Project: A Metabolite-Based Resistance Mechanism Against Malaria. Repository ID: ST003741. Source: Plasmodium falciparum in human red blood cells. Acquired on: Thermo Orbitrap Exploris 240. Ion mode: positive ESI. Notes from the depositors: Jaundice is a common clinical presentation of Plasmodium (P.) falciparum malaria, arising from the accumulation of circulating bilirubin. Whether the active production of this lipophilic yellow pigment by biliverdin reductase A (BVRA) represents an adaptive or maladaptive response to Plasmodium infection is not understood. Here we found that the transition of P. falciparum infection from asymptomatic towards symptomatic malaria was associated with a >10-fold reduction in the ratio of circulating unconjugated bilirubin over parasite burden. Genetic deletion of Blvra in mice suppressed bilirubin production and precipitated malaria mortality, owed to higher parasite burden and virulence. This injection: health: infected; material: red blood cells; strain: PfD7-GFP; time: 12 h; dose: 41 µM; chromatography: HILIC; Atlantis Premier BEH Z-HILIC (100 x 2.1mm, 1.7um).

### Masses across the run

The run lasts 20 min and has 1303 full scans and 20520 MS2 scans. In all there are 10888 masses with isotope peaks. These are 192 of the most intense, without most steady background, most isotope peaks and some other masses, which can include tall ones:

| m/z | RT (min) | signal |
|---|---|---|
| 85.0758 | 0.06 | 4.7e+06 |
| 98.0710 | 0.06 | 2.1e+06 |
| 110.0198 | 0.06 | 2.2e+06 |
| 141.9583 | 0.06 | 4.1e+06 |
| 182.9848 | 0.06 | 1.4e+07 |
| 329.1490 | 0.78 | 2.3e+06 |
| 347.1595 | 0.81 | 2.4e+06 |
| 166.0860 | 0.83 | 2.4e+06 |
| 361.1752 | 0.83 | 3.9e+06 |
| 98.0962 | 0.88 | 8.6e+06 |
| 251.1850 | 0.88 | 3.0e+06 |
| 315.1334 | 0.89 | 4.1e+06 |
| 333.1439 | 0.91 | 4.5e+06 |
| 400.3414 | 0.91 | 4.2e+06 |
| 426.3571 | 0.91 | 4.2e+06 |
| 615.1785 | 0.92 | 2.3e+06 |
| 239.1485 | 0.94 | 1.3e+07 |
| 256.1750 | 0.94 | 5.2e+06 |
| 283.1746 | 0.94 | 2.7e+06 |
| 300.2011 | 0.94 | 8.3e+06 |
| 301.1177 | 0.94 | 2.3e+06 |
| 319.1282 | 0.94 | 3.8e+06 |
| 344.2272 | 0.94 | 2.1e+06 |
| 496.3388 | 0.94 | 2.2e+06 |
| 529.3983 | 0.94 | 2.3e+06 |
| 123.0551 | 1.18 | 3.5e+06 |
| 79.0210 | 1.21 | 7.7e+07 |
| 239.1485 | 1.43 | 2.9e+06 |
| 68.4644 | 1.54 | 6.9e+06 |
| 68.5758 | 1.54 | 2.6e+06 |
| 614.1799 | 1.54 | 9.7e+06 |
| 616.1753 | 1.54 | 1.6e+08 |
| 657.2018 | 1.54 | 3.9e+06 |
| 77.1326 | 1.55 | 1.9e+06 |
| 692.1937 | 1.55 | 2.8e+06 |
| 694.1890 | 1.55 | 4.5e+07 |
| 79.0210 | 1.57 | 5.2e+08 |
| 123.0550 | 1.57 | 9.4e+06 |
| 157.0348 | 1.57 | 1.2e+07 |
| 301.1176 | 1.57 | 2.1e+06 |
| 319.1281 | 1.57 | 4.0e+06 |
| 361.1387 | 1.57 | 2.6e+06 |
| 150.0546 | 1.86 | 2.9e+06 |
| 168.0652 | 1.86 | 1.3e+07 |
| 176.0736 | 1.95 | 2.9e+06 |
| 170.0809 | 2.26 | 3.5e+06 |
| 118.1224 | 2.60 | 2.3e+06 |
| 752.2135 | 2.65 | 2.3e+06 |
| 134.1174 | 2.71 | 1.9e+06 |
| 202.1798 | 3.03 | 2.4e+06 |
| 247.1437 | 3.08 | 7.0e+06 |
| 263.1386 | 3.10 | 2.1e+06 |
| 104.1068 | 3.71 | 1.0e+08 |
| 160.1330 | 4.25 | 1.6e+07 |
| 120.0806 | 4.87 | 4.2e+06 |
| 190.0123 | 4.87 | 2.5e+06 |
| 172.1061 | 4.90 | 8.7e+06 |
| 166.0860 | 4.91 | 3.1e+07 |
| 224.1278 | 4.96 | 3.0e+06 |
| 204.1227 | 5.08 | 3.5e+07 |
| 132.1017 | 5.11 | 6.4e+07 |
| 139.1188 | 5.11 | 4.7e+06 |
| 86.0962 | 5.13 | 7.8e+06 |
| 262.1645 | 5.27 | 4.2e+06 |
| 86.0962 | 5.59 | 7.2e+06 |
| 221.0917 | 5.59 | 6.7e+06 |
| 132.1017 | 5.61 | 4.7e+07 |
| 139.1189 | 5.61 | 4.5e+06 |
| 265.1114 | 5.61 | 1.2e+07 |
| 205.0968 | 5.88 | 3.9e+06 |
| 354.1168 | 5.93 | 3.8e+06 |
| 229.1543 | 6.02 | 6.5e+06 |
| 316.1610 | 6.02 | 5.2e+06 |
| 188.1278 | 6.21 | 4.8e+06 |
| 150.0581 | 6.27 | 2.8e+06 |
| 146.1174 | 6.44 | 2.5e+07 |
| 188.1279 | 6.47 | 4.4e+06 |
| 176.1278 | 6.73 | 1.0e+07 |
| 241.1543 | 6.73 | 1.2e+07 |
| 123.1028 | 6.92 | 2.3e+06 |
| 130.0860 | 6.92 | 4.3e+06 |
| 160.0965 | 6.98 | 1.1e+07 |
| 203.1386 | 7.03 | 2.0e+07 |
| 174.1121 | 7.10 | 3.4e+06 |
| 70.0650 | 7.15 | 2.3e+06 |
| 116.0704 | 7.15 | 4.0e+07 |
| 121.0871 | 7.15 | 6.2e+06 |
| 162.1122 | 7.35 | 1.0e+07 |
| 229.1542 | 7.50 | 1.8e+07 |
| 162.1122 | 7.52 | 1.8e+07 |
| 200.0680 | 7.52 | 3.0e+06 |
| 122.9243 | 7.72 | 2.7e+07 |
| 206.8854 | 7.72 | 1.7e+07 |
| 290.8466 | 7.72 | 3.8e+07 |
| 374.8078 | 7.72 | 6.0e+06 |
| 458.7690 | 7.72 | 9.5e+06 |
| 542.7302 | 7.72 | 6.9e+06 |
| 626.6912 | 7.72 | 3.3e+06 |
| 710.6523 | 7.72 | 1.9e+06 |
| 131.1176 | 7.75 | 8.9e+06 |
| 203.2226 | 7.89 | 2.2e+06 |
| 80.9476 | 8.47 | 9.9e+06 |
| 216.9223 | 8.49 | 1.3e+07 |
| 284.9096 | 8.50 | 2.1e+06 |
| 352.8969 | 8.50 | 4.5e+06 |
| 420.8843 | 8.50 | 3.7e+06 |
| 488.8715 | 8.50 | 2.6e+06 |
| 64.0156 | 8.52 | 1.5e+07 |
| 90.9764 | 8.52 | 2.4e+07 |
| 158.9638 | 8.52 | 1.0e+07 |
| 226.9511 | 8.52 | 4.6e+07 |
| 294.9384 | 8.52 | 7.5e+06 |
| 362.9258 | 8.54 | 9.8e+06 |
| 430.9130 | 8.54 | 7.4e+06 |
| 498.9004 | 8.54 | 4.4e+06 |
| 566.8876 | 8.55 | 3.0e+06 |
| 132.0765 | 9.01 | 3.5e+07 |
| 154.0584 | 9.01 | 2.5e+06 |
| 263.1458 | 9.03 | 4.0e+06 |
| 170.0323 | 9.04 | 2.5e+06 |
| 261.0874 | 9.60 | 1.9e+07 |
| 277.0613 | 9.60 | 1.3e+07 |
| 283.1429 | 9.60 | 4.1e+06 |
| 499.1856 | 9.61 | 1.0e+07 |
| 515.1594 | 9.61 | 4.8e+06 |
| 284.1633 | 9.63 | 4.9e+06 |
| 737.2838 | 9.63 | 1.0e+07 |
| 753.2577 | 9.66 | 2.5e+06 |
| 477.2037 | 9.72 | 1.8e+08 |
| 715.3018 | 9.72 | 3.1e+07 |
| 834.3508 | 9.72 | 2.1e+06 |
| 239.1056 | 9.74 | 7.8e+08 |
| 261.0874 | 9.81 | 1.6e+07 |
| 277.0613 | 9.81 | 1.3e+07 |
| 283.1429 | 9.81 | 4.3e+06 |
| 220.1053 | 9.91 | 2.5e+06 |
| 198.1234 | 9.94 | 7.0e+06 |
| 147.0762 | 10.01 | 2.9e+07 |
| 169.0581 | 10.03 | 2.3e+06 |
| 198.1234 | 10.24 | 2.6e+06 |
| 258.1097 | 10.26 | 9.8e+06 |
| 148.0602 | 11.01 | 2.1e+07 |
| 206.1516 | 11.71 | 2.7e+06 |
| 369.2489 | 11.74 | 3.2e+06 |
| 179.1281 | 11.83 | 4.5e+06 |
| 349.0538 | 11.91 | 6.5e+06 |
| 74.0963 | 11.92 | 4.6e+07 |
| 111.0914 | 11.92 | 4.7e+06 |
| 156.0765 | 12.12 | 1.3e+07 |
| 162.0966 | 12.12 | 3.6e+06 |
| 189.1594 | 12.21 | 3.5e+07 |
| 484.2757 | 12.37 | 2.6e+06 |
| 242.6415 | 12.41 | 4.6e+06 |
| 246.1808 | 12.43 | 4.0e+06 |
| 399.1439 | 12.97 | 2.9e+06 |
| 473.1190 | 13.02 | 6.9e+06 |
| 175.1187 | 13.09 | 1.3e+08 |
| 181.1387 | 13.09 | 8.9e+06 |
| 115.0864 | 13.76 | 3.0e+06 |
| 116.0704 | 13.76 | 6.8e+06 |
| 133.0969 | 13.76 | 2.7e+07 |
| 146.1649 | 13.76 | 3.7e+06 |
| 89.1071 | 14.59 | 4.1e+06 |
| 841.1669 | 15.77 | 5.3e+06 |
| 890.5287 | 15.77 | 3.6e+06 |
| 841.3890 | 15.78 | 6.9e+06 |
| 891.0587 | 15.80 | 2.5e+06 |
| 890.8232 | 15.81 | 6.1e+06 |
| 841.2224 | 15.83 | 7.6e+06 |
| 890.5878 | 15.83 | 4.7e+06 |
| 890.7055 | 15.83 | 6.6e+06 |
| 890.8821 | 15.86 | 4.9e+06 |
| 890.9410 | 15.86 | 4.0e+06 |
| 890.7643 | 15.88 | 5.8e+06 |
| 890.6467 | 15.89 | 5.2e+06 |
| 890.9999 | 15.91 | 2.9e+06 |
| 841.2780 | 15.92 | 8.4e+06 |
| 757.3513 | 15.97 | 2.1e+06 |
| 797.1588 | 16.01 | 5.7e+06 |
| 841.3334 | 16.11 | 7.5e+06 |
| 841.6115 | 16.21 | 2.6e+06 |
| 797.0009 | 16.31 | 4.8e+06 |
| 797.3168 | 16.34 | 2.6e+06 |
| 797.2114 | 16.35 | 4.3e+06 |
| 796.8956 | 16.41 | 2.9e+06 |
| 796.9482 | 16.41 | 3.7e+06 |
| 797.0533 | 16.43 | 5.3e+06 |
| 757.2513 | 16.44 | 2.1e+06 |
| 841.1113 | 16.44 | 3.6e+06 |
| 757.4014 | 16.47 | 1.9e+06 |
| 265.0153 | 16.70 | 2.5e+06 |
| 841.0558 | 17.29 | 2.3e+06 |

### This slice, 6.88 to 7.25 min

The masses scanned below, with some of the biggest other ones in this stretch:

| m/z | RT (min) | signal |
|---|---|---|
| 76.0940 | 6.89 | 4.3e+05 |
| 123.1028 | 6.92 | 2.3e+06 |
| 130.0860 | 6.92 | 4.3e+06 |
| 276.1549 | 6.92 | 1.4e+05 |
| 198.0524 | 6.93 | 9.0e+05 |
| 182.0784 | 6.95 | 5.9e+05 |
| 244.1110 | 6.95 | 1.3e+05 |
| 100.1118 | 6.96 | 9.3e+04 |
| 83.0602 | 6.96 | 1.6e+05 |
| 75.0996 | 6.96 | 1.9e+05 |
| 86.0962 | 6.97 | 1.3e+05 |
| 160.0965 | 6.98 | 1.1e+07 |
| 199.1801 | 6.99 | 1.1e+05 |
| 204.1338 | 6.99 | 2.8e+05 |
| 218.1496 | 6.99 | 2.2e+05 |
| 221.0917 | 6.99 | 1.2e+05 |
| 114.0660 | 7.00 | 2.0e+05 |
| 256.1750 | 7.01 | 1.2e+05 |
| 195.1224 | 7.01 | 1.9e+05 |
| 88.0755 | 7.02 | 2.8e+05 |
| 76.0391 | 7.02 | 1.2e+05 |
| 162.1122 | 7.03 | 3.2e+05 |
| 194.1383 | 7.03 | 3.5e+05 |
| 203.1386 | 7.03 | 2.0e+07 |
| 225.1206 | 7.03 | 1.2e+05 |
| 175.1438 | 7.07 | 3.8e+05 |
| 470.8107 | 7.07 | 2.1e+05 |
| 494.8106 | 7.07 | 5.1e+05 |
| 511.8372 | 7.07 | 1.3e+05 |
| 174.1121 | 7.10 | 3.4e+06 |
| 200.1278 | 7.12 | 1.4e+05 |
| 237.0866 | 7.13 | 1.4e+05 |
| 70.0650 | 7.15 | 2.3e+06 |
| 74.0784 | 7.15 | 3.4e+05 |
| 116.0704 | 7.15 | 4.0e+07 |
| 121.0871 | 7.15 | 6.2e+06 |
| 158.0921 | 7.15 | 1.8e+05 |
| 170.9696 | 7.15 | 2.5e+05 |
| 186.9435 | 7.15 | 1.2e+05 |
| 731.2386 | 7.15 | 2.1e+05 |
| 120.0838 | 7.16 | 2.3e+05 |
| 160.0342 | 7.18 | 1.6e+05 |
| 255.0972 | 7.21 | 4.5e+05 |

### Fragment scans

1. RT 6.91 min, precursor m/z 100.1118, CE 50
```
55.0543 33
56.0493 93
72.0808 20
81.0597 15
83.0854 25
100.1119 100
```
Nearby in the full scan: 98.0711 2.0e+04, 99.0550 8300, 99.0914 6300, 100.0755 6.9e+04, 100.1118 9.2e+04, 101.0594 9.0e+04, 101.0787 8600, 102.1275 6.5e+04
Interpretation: Composition C6H14N+; not identified further. (p = 1.00).
Peaks: 100.1119 C6H14N+ (precursor); 83.0854 C6H11+ loss of NH3; 72.0808 C4H10N+ loss of C2H4; 56.0493 C3H6N+ loss of C3H8; 55.0543 C4H7+ loss of C2H7N

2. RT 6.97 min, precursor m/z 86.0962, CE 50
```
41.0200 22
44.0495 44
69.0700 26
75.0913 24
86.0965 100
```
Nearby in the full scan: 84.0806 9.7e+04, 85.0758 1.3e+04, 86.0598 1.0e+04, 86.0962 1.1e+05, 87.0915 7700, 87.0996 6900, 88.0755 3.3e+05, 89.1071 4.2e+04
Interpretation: Composition C5H12N+; not identified further. May be an in-source fragment. (p = 1.00).
Peaks: 86.0965 C5H12N+ (precursor); 69.0700 C5H9+ loss of NH3; 44.0495 C2H6N+ loss of C3H6

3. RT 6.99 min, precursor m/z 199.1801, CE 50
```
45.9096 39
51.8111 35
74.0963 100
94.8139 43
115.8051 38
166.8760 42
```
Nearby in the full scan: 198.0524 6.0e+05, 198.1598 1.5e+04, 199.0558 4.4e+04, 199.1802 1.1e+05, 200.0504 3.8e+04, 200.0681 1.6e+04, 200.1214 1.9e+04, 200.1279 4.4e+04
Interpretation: Likely formula C11H22N2O ([M+H]+, ion C11H23N2O+). Some main peaks are unassigned, so the spectrum may be mixed.

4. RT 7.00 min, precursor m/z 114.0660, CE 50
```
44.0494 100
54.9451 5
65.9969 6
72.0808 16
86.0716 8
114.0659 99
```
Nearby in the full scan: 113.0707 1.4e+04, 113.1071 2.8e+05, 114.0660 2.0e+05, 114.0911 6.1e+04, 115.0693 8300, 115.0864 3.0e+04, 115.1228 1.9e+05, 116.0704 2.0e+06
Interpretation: Likely formula C4H7N3O ([M+H]+, ion C4H8N3O+). (p = 0.85).
Peaks: 114.0659 C4H8N3O+ (precursor); 86.0716 C3H8N3+ loss of CO; 44.0494 C2H6N+ loss of C2H2N2O

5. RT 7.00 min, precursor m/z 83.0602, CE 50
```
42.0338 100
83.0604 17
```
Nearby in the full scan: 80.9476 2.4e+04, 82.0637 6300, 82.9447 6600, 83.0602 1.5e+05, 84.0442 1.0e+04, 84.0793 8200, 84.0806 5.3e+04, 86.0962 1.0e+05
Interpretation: Composition C4H7N2+; not identified further. This scan alone may not settle the call. (p = 0.98).
Peaks: 83.0604 C4H7N2+ (precursor); 42.0338 C2H4N+ loss of C2H3N

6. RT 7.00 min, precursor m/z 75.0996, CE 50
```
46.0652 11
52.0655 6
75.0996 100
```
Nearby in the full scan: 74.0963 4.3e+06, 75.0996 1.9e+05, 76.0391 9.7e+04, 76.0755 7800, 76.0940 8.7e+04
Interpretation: [M+H]+ of C4H11N; best candidate, uncertain: Diethylamine, CCNCC. (p = 0.56) Class: Organonitrogen compounds. What was isolated is the M+1 isotope of that ion.

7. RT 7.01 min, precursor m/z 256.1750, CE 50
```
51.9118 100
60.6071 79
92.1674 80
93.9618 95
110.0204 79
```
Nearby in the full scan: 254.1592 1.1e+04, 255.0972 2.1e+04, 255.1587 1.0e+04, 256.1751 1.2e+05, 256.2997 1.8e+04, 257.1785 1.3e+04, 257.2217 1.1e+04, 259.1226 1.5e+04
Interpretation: Ion formula probably C10H26NO6+. Another ion of the same compound would help confirm this. Some main peaks are unassigned, so the spectrum may be mixed.

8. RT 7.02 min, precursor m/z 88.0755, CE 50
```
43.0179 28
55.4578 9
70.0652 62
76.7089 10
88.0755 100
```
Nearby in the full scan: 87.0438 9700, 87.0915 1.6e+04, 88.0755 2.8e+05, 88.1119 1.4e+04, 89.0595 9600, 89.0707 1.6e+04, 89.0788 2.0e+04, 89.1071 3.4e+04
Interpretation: Likely formula C4H9NO ([M+H]+, ion C4H10NO+). (p = 0.88).
Peaks: 88.0755 C4H10NO+ (precursor); 70.0652 C4H8N+ loss of H2O; 43.0179 C2H3O+ loss of C2H7N
Chance of each structure for C4H9NO [M+H]+: Dimethylacetamide, CC(=O)N(C)C: 0.12; 3-aminobutan-2-one, CC(=O)C(C)N: 0.07; pyrrolidin-3-ol, OC1CCNC1: 0.04; 2-(1-Aziridinyl)ethanol, OCCN1CC1: 0.03; something else: 0.74

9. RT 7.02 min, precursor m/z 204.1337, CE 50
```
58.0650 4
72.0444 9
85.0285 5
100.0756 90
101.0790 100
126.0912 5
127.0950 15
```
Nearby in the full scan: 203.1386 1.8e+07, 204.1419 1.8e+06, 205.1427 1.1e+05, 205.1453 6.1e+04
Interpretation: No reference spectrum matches. No confident formula. Small ions: 100.0756 C5H10NO+, 85.0285 C4H5O2+, 72.0444 C3H6NO+. The spectrum may be mixed.

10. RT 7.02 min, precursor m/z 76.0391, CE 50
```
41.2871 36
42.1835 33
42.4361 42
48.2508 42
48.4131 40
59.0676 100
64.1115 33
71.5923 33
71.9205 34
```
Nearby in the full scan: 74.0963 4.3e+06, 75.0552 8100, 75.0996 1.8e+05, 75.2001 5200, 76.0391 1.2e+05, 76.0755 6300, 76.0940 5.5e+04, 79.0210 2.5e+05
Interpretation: Ion formula probably C2H6NO2+. This scan alone may not settle the call. Some main peaks are unassigned, so the spectrum may be mixed.

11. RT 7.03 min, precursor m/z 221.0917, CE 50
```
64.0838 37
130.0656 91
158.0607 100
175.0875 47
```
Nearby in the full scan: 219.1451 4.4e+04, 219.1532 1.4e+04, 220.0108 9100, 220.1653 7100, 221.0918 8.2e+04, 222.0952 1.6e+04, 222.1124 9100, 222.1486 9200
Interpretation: Likely formula C11H12N2O3 ([M+H]+, ion C11H13N2O3+). (p = 0.87).
Peaks: 158.0607 C10H8NO+ loss of CH5NO2; 130.0656 C9H8N+ loss of C2H5NO3
Chance of each structure for C11H12N2O3 [M+H]+: Oxindolylalanine, NC(CC1C(=O)Nc2ccccc21)C(=O)O: 0.24; 5-hydroxy-l-tryptophan, NC(Cc1c[nH]c2ccc(O)cc12)C(=O)O: 0.06; something else: 0.70

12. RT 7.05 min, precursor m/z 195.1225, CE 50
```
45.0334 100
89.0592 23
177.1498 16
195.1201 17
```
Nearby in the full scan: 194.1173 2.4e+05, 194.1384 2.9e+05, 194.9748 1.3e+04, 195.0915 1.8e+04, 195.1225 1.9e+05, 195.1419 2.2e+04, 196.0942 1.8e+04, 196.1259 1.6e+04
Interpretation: Ion formula probably C8H19O5+. (p = 0.78).
Peaks: 89.0592 C4H9O2+ loss of C4H10O3; 45.0334 C2H5O+ loss of C6H14O4

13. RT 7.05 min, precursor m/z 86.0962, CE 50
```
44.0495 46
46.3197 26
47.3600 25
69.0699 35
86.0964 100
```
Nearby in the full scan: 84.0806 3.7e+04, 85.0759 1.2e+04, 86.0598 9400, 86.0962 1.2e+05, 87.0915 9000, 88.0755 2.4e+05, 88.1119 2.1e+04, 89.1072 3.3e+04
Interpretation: Composition C5H12N+; not identified further. May be an in-source fragment. (p = 1.00).
Peaks: 86.0964 C5H12N+ (precursor); 69.0699 C5H9+ loss of NH3; 44.0495 C2H6N+ loss of C3H6

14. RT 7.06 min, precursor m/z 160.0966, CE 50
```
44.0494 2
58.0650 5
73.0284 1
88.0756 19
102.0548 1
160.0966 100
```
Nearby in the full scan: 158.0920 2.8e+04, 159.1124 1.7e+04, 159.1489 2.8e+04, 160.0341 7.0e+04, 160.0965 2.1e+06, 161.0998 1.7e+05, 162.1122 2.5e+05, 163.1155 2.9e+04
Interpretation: [M+H]+ of C7H13NO3; best candidate, uncertain: Betonicine, C[N+]1(C)CC(O)CC1C(=O)[O-]. (p = 0.67).
Peaks: 160.0966 C7H14NO3+ (precursor); 102.0548 C4H8NO2+ loss of C3H6O; 88.0756 C4H10NO+ loss of C3H4O2; 73.0284 C3H5O2+ loss of C4H9NO; 58.0650 C3H8N+ loss of C4H6O3; 44.0494 C2H6N+ loss of C5H8O3
Chance of each structure for C7H13NO3 [M+H]+: Betonicine, C[N+]1(C)CC(O)CC1C(=O)[O-]: 0.67; something else: 0.33

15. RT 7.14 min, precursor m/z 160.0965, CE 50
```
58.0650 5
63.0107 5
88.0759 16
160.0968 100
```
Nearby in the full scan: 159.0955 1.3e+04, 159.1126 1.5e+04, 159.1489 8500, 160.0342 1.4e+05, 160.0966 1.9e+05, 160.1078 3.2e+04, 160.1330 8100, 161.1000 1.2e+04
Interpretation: Likely formula C7H13NO3 ([M+H]+, ion C7H14NO3+). (p = 0.78).
Peaks: 160.0968 C7H14NO3+ (precursor); 88.0759 C4H10NO+ loss of C3H4O2; 63.0107 C4HN+•; 58.0650 C3H8N+ loss of C4H6O3
Chance of each structure: 4-hydroxy-1,1-dimethyl-3-pyrrolidin-1-iumcarboxylic acid, C[N+]1(C)CC(O)C(C(=O)O)C1 as [M]+: 0.08; ethyl morpholine-4-carboxylate, CCOC(=O)N1CCOCC1 as [M+H]+: 0.04; something else: 0.88

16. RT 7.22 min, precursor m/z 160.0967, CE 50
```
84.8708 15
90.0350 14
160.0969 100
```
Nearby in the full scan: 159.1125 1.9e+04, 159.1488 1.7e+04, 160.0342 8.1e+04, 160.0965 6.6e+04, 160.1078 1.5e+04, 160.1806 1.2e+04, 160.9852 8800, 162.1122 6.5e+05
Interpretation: Ion formula probably C7H14NO3+. This scan alone may not settle the call. The spectrum may be mixed.

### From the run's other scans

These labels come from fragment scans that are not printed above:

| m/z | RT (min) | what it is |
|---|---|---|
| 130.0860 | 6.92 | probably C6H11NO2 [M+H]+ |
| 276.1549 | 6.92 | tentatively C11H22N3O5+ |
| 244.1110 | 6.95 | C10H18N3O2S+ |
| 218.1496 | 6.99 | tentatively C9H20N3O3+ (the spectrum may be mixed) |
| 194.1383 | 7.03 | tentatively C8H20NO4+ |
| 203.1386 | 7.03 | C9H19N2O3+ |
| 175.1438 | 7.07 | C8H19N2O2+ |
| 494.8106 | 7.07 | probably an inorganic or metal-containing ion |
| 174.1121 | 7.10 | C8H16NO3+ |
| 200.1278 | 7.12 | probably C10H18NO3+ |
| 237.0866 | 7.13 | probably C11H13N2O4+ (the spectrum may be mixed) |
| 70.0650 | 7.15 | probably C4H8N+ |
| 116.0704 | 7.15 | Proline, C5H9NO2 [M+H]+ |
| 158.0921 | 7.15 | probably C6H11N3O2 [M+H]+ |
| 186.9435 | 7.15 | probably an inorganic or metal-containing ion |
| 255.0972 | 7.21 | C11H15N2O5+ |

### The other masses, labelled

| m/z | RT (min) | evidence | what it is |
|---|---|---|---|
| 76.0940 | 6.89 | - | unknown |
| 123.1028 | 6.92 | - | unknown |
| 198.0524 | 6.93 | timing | probably [M+K]+ of the molecule that gives 160.0965 (tentatively Betonicine) |
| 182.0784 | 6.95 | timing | probably [M+Na]+ of the molecule that gives 160.0965 (tentatively Betonicine) |
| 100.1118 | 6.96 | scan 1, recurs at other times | C6H14N+ (perhaps background, or a peak's tail) |
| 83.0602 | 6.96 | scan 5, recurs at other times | probably C4H7N2+ (perhaps background, or a peak's tail) |
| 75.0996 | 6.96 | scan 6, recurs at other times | perhaps an isotope peak of C4H12N+ (perhaps background, or a peak's tail) |
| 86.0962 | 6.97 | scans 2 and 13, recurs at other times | C5H12N+ (perhaps background, or a peak's tail) |
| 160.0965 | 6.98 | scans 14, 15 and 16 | tentatively Betonicine, C7H13NO3 [M+H]+ |
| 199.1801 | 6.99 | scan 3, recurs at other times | probably C11H22N2O [M+H]+ (the spectrum may be mixed) (perhaps background, or a peak's tail) |
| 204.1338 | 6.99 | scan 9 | unknown |
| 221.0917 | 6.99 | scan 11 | probably C11H12N2O3 [M+H]+ |
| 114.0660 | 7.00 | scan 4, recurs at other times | probably C4H7N3O [M+H]+ (perhaps background, or a peak's tail) |
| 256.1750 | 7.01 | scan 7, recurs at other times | tentatively C10H26NO6+ (the spectrum may be mixed) (perhaps background, or a peak's tail) |
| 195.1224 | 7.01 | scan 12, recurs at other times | tentatively C8H19O5+ (perhaps background, or a peak's tail) |
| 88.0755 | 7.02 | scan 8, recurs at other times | probably C4H9NO [M+H]+ (perhaps background, or a peak's tail) |
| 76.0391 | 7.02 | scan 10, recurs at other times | tentatively C2H6NO2+ (the spectrum may be mixed) (perhaps background, or a peak's tail) |
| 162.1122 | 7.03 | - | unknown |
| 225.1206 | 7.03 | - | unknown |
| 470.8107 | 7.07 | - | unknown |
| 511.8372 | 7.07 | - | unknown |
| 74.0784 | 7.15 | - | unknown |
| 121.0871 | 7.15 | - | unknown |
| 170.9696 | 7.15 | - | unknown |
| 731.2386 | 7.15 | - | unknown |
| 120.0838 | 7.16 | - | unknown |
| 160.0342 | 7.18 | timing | probably [M+2Na-H]+ of the molecule that gives 116.0704 (Proline) |

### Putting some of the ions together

- At 6.98 min, 3 masses probably come from one molecule, tentatively Betonicine (C7H13NO3): 160.0965 [M+H]+, 182.0784 [M+Na]+ and 198.0524 [M+K]+.
- At 7.15 min, 2 masses probably come from one molecule, Proline (C5H9NO2): 116.0704 [M+H]+ and 160.0342 [M+2Na-H]+.